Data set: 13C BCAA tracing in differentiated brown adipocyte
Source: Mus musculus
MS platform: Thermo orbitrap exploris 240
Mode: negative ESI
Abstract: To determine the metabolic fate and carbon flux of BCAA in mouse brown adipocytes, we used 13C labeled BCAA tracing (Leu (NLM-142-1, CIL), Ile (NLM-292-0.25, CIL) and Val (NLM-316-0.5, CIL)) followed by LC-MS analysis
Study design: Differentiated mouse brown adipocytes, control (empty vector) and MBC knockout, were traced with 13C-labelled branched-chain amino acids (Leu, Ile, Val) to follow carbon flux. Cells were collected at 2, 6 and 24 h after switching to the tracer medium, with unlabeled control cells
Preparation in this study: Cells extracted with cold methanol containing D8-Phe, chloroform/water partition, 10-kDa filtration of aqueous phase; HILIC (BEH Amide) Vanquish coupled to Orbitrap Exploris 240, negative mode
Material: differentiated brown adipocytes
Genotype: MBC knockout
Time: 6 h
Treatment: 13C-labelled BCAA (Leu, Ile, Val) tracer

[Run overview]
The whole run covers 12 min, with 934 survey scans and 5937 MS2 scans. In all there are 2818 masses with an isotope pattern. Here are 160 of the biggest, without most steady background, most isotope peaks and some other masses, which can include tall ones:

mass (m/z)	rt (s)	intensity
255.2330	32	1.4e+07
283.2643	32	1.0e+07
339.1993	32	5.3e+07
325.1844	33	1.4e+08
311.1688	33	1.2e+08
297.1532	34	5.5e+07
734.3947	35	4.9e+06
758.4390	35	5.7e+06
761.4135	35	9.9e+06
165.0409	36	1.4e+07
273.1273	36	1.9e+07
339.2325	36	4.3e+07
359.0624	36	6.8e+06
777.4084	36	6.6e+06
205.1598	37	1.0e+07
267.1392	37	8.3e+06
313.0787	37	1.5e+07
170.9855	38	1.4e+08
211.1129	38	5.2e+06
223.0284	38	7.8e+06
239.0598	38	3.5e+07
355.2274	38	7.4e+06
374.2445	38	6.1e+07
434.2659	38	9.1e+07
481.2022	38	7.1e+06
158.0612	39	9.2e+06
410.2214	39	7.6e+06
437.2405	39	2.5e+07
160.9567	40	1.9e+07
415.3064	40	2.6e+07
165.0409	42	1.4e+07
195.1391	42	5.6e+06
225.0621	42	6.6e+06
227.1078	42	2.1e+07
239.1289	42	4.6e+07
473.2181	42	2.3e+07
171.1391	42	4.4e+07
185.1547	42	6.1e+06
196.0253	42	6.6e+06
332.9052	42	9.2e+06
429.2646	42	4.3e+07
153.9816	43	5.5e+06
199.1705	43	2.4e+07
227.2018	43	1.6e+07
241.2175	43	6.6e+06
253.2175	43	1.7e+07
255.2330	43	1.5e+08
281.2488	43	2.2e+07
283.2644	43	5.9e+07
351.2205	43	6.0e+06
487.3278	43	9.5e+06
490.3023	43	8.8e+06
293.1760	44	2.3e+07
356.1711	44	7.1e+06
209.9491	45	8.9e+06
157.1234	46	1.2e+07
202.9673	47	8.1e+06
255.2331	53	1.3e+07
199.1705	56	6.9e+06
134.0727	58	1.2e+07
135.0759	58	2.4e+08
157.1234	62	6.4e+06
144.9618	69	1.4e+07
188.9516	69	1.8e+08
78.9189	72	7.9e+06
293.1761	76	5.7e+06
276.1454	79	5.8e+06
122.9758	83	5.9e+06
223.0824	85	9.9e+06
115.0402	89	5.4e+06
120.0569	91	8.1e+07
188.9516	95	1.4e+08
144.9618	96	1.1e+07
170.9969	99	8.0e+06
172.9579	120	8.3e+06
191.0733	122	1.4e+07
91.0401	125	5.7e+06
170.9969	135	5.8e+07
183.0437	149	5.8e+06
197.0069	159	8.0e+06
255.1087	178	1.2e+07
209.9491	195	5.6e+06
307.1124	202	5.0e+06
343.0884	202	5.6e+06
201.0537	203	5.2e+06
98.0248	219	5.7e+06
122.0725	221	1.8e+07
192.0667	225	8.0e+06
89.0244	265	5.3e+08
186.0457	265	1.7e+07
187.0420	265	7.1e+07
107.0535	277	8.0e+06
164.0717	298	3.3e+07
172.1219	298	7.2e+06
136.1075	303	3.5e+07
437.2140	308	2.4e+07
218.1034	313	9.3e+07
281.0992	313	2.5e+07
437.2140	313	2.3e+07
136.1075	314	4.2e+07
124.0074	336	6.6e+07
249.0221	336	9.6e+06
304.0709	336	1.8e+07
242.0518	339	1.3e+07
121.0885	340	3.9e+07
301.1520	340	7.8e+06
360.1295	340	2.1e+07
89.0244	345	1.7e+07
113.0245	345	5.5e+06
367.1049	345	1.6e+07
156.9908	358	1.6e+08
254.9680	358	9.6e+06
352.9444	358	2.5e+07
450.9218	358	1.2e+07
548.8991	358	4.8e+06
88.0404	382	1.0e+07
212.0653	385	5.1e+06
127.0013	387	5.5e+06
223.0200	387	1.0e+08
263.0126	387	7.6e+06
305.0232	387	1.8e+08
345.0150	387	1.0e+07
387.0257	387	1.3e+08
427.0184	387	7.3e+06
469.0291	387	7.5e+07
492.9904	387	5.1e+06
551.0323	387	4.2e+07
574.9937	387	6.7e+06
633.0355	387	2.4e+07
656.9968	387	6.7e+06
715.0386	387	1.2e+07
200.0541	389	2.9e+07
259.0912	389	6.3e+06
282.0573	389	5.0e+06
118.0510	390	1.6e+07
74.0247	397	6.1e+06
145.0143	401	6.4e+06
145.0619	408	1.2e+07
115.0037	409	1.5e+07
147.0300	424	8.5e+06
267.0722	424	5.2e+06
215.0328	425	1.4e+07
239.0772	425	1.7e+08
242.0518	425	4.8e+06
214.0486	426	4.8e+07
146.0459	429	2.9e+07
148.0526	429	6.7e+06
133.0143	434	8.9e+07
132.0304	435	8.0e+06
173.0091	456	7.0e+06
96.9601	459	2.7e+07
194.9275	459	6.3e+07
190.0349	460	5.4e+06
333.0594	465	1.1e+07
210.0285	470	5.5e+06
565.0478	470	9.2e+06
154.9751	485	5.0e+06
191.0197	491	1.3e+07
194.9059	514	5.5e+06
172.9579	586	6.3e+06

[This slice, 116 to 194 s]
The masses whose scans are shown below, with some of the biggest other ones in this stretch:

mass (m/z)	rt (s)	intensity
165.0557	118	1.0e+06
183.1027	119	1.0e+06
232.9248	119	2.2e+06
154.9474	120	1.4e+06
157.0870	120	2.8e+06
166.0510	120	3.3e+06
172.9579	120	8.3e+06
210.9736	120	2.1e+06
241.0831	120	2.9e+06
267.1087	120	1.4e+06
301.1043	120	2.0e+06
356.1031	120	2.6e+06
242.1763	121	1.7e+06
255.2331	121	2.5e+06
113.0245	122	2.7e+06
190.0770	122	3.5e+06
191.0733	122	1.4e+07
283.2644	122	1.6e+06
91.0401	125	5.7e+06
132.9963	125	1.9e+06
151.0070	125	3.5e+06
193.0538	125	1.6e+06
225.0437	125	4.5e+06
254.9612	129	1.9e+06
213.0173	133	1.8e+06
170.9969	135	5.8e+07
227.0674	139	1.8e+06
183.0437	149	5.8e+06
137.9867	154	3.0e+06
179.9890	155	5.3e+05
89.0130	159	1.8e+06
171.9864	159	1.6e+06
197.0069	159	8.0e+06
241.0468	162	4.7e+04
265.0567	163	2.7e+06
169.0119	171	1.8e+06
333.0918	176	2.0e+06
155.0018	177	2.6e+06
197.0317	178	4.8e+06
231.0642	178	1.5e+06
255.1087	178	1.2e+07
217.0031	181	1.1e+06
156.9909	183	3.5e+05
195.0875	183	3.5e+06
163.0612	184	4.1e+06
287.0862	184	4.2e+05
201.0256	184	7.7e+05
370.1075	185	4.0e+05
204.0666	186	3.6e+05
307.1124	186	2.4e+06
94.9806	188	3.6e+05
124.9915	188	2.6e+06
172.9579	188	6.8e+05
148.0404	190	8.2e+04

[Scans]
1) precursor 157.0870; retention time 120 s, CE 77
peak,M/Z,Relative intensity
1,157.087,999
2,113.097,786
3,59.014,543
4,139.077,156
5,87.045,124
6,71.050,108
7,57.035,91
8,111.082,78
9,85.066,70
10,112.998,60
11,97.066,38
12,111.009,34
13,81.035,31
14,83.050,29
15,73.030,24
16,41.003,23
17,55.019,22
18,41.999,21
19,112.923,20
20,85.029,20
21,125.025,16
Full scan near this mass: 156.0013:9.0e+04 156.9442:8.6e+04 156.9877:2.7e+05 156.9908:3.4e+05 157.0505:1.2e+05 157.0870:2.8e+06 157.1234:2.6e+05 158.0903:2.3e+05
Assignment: Ion formula C8H13O3-; adduct and structure open. Estimated probability 1.00.
Fragment ions: 157.087: C8H13O3- precursor; 139.077: C8H11O2-; 113.097: C7H13O-; 111.082: C7H11O-; 97.066: C6H9O-; 87.045: C4H7O2-; 85.066: C5H9O-; 81.035: C5H5O-; 71.050: C4H7O-; 59.014: C2H3O2-; 57.035: C3H5O-

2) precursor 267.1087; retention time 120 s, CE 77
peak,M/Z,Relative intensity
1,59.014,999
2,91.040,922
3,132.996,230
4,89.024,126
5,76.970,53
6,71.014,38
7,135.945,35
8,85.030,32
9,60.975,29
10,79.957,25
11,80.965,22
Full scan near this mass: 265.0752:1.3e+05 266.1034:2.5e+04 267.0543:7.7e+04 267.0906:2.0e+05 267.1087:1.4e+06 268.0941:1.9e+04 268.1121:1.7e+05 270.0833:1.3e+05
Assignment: Best ion formula, uncertain: C10H19O8-. Estimated probability 0.67.
Fragment ions: 91.040: C3H7O3-; 89.024: C3H5O3-; 59.014: C2H3O2-

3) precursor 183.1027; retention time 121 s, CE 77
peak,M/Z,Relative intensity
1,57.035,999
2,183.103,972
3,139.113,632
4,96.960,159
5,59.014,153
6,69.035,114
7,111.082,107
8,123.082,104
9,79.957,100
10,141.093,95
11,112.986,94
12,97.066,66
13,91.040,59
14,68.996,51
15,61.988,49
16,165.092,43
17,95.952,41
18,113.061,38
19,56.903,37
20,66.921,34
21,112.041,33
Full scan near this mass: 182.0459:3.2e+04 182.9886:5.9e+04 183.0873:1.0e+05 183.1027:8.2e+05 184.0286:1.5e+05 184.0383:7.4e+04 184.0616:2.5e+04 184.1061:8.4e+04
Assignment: Ion formula C10H15O3-; adduct and structure open. Estimated probability 1.00.
Fragment ions: 183.103: C10H15O3- precursor; 165.092: C10H13O2-; 141.093: C8H13O2-; 139.113: C9H15O-; 123.082: C8H11O-; 111.082: C7H11O-; 97.066: C6H9O-; 91.040: C3H7O3-; 69.035: C4H5O-; 59.014: C2H3O2-; 57.035: C3H5O-

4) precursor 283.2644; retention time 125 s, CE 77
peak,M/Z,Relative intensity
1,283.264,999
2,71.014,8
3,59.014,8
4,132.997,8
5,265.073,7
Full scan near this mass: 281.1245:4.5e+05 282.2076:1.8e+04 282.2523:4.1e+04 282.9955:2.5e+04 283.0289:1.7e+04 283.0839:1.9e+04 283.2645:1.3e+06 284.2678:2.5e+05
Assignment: C18H35O2-; most likely C18H36O2 as [M-H]-. No structure assigned. Estimated probability 0.99.
Fragment ions: 283.264: C18H35O2- precursor; 71.014: C3H3O2-; 59.014: C2H3O2-

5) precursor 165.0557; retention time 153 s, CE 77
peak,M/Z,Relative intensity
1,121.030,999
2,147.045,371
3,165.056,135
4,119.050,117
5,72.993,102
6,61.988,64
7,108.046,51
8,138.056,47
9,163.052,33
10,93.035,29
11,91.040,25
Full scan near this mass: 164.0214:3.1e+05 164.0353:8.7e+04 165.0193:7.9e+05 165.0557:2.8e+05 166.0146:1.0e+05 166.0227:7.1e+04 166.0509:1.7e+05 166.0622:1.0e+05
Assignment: Ion formula C9H9O3-; adduct and structure open. Estimated probability 1.00.
Fragment ions: 147.045: C9H7O2-; 121.030: C7H5O2-; 119.050: C8H7O-; 72.993: C2HO3-

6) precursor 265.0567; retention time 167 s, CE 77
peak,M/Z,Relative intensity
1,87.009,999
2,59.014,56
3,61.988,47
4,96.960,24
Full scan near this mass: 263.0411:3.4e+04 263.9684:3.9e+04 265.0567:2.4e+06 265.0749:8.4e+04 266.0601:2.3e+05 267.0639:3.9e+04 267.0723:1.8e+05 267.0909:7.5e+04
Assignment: Best ion formula, uncertain: C9H13O9-. Estimated probability 0.79.
Possible structures for C9H14O9 [M-H]- (probability): CC(=O)C(=O)OC1(O)OC(CO)C(O)C(O)C1O 27%; something else 73%
Fragment ions: 87.009: C3H3O3-; 59.014: C2H3O2-

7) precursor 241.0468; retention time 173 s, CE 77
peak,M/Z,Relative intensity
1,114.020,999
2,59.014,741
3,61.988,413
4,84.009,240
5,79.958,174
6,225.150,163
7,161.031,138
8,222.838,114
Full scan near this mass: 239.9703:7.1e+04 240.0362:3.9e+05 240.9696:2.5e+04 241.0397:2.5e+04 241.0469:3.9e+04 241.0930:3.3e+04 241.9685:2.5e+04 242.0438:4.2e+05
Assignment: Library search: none. Formula candidates: C9H9N2O6- 0.92. Under C9H9N2O6-: assigned product ions: 114.020 C4H4NO3-, 84.009 C3H2NO2-, 59.014 C2H3O2-. The spectrum may be mixed.

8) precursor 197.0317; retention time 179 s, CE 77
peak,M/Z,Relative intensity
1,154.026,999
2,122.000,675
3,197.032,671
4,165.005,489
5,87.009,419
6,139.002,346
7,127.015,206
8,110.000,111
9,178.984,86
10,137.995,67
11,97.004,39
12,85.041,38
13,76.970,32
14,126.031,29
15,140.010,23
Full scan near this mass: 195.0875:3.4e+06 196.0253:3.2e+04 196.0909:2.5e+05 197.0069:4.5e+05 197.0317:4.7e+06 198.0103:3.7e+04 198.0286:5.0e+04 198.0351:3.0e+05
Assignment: Best ion formula, uncertain: C6H5N4O4-. Estimated probability 0.80.
Fragment ions: 197.032: C6H5N4O4- precursor; 154.026: C5H4N3O3-; 139.002: C4HN3O3-•; 137.995: C4N3O3-; 127.015: C4H3N2O3-; 122.000: C4N3O2-; 110.000: C3N3O2-; 87.009: C3H3O3-

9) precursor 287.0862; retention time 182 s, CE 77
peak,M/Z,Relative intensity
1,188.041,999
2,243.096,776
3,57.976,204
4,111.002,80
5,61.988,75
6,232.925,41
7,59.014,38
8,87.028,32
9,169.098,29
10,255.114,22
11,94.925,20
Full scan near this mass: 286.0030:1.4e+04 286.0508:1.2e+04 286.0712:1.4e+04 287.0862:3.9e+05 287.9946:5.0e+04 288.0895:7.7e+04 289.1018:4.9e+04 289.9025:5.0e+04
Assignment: C15H15N2O2S-; most likely C15H16N2O2S as [M-H]-. No structure assigned. Estimated probability 0.96.
Fragment ions: 243.096: C14H15N2S-; 188.041: C10H8N2S-•; 111.002: C4H3N2S-; 57.976: CNS-

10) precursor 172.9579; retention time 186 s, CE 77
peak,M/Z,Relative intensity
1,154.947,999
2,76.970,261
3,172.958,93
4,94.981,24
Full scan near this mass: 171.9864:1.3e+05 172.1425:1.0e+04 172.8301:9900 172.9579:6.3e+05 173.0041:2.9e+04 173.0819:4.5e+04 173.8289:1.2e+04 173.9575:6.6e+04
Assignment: Reads as inorganic or metal-containing ion. Estimated probability 0.80.

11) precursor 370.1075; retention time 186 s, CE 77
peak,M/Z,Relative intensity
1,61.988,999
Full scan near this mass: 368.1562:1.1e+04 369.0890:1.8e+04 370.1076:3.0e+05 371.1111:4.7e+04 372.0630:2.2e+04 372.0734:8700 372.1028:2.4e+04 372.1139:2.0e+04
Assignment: Best ion formula, uncertain: C15H20N3O6S-. This scan alone may not settle the call. Estimated probability 0.76.

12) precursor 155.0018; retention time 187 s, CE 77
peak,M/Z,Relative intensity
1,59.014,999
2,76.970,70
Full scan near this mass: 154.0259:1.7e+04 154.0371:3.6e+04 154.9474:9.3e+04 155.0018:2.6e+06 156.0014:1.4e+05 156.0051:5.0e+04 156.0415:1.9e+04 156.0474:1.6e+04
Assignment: Best ion formula, uncertain: C3H7O5S-. This spectrum alone may not be enough to confirm it. Estimated probability 0.84.
Possible structures for C3H8O5S [M-H]- (probability): LLQ, O=S(=O)(O)CC(O)CO 45%; 2,2-dihydroxypropane-1-sulfonic acid, CC(O)(O)CS(=O)(=O)O 3%; something else 52%
Fragment ions: 76.970: CHO2S-; 59.014: C2H3O2-

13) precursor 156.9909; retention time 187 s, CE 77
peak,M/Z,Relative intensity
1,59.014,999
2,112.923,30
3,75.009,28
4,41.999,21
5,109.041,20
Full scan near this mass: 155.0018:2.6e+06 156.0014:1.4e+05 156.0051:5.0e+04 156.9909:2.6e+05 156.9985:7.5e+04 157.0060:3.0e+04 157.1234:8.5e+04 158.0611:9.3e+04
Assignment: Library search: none. No confident formula. Mass differences fit H3PO4 to 59.014. Low-mass fragments fit 59.014 C2H3O2-. The spectrum may be mixed.

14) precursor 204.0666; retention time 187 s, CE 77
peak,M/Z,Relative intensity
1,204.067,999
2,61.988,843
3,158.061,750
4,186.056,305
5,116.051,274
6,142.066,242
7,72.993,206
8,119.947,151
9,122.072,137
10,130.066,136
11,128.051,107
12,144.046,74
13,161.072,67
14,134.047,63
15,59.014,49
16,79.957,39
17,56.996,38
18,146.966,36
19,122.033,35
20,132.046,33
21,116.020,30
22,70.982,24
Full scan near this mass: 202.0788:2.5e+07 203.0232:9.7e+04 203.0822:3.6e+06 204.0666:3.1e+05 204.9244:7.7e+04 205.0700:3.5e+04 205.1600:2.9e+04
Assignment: Ion formula C11H10NO3-; adduct and structure open. Estimated probability 1.00. Class: Indoles and derivatives.
Fragment ions: 204.067: C11H10NO3- precursor; 186.056: C11H8NO2-; 158.061: C10H8NO-; 144.046: C9H6NO-; 142.066: C10H8N-; 130.066: C9H8N-; 128.051: C9H6N-; 116.051: C8H6N-; 72.993: C2HO3-; 59.014: C2H3O2-

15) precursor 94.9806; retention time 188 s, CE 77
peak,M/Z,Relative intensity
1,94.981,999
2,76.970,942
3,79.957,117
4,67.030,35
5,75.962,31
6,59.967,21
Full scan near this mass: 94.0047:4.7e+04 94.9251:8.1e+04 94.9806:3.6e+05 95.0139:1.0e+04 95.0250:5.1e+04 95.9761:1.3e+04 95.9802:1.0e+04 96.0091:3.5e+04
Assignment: Reads as inorganic or metal-containing ion. Estimated probability 0.80.

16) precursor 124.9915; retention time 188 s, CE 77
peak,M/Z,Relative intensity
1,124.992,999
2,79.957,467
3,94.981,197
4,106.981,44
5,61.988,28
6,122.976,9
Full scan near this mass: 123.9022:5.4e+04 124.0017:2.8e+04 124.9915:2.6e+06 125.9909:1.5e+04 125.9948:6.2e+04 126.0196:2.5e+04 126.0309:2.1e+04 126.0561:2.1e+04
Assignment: [M-H]- of C2H6O4S, probably Isethionic acid, O=S(=O)(O)CCO. Estimated probability 0.89. Class: Organic sulfonic acids and derivatives.
Possible structures for C2H6O4S [M-H]- (probability): Isethionic acid, O=S(=O)(O)CCO 89%; something else 11%
Fragment ions: 124.992: C2H5O4S- precursor; 106.981: C2H3O3S-; 94.981: CH3O3S-

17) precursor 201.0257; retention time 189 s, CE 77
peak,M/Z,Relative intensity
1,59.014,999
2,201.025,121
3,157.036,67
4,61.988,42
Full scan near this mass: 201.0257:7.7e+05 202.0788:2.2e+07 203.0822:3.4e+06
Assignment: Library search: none. Formula candidates: C5H13O4S2- 0.18.

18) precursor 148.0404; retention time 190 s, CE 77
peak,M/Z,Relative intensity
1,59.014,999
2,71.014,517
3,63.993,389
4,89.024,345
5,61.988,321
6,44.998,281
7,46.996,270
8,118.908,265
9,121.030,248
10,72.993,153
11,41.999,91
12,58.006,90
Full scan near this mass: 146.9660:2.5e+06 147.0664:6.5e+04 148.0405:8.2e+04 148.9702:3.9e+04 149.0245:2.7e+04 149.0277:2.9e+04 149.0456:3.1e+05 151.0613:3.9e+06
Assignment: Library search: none. No confident formula. Mass differences fit HCN to 121.030.

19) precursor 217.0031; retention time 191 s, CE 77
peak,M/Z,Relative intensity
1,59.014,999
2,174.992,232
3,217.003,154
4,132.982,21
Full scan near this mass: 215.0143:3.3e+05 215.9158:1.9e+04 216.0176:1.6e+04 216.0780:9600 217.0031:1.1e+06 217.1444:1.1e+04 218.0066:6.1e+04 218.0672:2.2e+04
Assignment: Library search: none. No confident formula. Mass differences fit C2H2O to 174.992. Low-mass fragments fit 59.014 C2H3O2-.

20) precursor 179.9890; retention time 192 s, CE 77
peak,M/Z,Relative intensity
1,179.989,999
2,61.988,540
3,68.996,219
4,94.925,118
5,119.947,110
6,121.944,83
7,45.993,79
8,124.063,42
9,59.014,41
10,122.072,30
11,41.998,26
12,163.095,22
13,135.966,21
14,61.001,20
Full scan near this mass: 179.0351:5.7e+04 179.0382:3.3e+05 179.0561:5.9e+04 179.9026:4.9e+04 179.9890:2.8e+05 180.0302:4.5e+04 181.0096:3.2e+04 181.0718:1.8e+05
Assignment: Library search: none. No confident formula.

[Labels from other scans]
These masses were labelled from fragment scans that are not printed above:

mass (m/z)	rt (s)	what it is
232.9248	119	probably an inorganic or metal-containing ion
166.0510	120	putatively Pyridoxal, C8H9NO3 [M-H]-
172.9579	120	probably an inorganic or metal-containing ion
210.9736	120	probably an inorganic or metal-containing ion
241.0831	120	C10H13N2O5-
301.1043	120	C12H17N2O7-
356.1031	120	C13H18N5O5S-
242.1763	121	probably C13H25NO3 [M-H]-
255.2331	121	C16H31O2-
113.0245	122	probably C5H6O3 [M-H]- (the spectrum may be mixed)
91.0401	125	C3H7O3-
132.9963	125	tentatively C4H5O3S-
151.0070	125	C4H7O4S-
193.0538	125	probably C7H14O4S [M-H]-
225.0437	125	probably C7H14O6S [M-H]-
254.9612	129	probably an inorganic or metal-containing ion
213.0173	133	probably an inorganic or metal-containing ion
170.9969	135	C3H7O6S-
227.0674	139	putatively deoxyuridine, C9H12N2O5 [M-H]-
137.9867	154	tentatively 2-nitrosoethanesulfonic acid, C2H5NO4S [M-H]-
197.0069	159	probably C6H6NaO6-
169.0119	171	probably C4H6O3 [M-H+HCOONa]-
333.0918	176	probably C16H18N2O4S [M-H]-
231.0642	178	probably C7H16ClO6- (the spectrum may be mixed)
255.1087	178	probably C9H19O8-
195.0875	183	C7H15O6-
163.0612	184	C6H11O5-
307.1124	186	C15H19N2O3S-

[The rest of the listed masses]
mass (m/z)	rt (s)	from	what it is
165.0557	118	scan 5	C9H9O3-
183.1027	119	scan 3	C10H15O3-
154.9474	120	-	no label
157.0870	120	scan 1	C8H13O3-
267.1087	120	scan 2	tentatively C10H19O8-
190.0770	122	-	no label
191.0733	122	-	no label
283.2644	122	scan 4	probably C18H36O2 [M-H]-
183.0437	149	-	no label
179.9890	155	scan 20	no label
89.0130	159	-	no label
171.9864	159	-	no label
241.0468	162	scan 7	no label
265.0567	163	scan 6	tentatively C9H13O9-
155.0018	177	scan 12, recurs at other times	tentatively C3H7O5S- (perhaps background, or a peak's tail)
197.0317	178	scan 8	tentatively C6H5N4O4-
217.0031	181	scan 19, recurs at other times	no label (perhaps background, or a peak's tail)
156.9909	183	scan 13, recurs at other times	no label (perhaps background, or a peak's tail)
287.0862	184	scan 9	probably C15H16N2O2S [M-H]-
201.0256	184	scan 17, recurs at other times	no label (perhaps background, or a peak's tail)
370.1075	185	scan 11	tentatively C15H20N3O6S-
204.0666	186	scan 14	C11H10NO3-
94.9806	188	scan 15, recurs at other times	probably an inorganic or metal-containing ion (perhaps background, or a peak's tail)
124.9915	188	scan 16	likely Isethionic acid, C2H6O4S [M-H]-
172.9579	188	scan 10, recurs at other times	probably an inorganic or metal-containing ion (perhaps background, or a peak's tail)
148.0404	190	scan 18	no label